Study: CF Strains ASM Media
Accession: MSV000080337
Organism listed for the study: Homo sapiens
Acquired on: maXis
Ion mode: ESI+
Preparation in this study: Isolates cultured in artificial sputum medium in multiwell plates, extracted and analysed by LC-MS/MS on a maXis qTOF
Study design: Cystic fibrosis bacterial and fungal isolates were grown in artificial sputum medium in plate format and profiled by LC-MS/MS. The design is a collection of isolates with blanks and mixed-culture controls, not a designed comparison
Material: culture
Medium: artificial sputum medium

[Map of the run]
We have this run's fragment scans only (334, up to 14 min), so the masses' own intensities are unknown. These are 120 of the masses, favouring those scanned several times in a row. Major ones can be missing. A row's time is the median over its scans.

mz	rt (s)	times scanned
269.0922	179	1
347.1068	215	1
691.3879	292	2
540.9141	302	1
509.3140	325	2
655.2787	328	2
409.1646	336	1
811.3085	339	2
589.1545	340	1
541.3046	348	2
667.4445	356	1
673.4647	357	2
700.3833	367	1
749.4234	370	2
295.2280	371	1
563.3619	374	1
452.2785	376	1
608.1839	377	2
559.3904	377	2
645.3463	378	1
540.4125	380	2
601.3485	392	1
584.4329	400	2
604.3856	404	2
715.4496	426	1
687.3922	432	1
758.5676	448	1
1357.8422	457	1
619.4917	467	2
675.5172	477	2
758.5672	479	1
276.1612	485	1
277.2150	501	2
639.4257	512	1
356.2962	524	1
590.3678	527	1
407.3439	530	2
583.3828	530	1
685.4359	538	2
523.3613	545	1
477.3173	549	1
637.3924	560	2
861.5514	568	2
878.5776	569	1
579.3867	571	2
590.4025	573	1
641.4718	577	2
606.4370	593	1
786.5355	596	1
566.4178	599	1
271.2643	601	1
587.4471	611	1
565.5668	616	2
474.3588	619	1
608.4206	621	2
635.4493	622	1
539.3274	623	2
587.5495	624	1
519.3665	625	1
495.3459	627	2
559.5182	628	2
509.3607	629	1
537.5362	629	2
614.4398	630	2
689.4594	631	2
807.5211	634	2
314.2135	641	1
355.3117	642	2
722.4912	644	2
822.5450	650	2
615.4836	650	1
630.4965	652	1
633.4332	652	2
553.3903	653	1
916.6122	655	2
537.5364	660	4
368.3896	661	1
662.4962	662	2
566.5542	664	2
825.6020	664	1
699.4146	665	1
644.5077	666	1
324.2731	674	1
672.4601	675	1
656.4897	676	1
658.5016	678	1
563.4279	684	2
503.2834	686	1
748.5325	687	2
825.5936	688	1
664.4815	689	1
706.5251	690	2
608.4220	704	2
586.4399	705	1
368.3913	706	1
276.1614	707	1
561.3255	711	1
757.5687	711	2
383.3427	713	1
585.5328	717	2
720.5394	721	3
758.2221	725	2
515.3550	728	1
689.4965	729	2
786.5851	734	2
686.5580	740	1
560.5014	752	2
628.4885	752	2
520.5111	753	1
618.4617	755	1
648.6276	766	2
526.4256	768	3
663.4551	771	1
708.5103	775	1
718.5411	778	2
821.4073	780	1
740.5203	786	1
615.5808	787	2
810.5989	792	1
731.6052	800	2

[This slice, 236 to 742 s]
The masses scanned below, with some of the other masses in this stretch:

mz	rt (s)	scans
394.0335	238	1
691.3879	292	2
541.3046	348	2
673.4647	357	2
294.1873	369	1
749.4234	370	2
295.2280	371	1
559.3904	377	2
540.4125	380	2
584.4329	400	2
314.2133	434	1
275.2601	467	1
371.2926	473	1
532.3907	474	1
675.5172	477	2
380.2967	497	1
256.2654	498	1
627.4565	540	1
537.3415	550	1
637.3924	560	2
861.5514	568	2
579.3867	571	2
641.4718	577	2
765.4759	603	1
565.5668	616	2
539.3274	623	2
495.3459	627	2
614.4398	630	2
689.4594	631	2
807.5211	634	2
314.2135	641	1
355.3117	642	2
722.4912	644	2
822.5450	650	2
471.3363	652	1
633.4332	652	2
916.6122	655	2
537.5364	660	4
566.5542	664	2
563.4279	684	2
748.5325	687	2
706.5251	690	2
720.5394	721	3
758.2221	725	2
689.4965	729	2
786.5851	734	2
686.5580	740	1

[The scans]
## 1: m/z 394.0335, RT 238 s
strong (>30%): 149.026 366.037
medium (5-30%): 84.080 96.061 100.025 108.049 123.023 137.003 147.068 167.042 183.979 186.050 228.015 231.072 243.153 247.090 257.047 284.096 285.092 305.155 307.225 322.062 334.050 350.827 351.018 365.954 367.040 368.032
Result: Mass differences fit CO to 366.037. By mass alone: 84.080 C5H10N+. No formula scored well. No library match.

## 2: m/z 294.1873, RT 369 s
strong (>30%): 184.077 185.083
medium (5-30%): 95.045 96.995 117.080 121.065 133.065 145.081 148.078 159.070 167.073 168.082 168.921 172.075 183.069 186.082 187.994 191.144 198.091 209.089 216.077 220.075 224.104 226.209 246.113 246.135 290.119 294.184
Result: Ion formula probably C20H24NO+. This scan alone may not settle the call.
Peak assignments:
121.065: C8H9O+
133.065: C9H9O+
168.082: C12H10N+
172.075: C11H10NO+
184.077: C12H10NO+
191.144: C13H19O+
198.091: C13H12NO+ (loss of C7H12)
294.184: C20H24NO+ precursor

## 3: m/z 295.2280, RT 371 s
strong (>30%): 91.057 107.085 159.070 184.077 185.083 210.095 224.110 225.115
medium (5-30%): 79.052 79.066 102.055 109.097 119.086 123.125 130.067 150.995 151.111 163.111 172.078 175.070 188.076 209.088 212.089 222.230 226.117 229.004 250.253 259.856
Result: By mass alone: 119.086 C9H11+. No formula scored well. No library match.

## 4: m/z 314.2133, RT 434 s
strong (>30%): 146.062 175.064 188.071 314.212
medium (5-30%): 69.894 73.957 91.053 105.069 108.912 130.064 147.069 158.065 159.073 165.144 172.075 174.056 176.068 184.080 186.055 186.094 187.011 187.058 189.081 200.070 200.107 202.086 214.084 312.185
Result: C20H28NO2+; most likely C20H27NO2 as [M+H]+. No structure assigned.
Structure candidates for C20H27NO2 [M+H]+, most likely first:
CCCCCCCCC=CCc1[nH]c2ccccc2c(=O)c1O (in silico) (0.15)
1-hydroxy-2-[(Z)-undec-4-enyl]quinolin-4-one, CCCCCCC=CCCCc1cc(=O)c2ccccc2n1O (0.04)
not listed (0.81)
Peak assignments:
91.053: C7H7+
105.069: C8H9+
130.064: C9H8N+
172.075: C11H10NO+
174.056: C10H8NO2+
186.055: C11H8NO2+
188.071: C11H10NO2+
200.070: C12H10NO2+
200.107: C13H14NO+
202.086: C12H12NO2+
314.212: C20H28NO2+ precursor

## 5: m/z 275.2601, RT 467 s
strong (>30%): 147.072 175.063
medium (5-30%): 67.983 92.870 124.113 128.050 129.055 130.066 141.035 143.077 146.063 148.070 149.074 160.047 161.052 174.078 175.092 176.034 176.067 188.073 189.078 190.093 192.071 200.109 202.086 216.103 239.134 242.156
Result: No formula scored well. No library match.

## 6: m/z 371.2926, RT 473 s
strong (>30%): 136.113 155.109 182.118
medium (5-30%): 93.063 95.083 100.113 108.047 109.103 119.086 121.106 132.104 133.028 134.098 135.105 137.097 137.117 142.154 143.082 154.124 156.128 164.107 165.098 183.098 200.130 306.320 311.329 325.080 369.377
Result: Ion formula probably C20H39N2O4+. Much of the strong signal is not assigned to this ion.

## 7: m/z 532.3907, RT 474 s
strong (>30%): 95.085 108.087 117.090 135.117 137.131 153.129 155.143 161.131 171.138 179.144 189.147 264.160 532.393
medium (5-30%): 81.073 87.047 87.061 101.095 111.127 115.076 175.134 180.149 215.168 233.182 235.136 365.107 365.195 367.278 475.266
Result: By mass alone: 135.117 C10H15+. No formula scored well. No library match.

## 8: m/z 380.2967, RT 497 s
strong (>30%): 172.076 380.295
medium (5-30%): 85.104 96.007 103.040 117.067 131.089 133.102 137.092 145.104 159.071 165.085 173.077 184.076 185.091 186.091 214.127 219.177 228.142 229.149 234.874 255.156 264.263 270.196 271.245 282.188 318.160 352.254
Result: Ion formula probably C26H38NO+. This scan alone may not settle the call.

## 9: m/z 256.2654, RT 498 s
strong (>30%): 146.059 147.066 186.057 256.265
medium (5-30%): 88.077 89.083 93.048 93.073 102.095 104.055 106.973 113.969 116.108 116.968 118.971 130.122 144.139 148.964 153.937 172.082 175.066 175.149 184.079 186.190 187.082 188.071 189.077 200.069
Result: Ion formula probably C16H34NO+. This scan alone may not settle the call. Much of the strong signal is not assigned to this ion.

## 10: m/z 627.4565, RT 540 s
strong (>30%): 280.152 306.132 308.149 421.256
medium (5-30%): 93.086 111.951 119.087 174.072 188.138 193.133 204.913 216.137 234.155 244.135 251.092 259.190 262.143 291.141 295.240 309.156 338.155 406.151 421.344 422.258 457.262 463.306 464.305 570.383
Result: By mass alone: 119.087 C9H11+. No formula scored well. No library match.

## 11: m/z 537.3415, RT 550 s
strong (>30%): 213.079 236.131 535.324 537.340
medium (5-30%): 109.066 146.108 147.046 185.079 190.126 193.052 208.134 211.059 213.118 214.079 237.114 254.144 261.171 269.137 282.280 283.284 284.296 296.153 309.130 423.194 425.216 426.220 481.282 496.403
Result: Ion formula probably C28H50NaO8+. This spectrum alone may not be enough to confirm it.

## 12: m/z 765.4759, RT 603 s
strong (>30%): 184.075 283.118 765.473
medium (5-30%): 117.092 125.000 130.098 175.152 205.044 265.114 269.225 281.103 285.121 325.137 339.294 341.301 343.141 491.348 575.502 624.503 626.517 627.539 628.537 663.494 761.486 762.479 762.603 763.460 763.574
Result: By mass alone: 117.092 C6H13O2+. No formula scored well. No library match.

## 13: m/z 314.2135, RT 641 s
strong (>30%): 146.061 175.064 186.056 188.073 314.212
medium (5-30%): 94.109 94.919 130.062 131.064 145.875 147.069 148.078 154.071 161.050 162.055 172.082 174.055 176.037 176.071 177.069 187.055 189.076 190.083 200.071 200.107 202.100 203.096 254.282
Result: The ion is C20H28NO2+. This scan alone may not settle the call.

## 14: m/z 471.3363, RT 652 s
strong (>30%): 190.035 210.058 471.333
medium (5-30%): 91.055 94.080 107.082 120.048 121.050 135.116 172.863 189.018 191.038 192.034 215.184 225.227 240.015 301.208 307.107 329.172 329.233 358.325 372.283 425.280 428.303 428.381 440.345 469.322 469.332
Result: By mass alone: 91.055 C7H7+. No formula scored well. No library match.

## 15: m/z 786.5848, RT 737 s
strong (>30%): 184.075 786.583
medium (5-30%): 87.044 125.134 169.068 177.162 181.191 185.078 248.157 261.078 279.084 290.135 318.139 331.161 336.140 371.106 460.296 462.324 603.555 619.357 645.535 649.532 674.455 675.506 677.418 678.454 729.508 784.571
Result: By mass alone: 125.134 C9H17+, 87.044 C4H7O2+. No formula scored well. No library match.

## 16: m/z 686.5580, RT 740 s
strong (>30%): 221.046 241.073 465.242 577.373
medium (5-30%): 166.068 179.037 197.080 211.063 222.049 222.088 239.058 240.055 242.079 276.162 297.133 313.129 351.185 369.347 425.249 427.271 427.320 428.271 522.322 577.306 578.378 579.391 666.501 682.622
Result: Ion formula probably C39H76NO8+.

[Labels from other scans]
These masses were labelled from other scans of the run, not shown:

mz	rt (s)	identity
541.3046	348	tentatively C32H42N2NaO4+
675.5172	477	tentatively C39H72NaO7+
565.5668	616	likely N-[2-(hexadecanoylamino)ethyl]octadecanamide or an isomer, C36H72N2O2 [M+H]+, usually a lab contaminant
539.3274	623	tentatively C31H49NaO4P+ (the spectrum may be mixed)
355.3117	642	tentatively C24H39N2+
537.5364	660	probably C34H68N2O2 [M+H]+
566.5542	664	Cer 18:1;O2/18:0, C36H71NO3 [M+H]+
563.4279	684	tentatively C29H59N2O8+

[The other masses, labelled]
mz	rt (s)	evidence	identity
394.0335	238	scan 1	unknown
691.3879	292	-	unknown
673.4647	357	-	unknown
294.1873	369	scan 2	tentatively C20H24NO+
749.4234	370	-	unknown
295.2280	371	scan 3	unknown
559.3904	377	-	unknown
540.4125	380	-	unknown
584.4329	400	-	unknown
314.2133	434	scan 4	probably C20H27NO2 [M+H]+
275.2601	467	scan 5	unknown
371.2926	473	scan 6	tentatively C20H39N2O4+ (the spectrum may be mixed)
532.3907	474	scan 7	unknown
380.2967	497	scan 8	tentatively C26H38NO+
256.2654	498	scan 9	tentatively C16H34NO+ (the spectrum may be mixed)
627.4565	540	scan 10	unknown
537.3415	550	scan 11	tentatively C28H50NaO8+
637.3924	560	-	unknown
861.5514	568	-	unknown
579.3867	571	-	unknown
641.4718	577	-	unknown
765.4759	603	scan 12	unknown
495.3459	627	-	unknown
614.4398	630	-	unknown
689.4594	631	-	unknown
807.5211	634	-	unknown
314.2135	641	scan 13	probably C20H28NO2+
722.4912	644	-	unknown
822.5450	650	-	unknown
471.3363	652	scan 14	unknown
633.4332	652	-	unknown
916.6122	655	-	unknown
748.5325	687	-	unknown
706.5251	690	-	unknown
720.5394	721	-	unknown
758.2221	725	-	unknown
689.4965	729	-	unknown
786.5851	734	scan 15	unknown
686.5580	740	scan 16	tentatively C39H76NO8+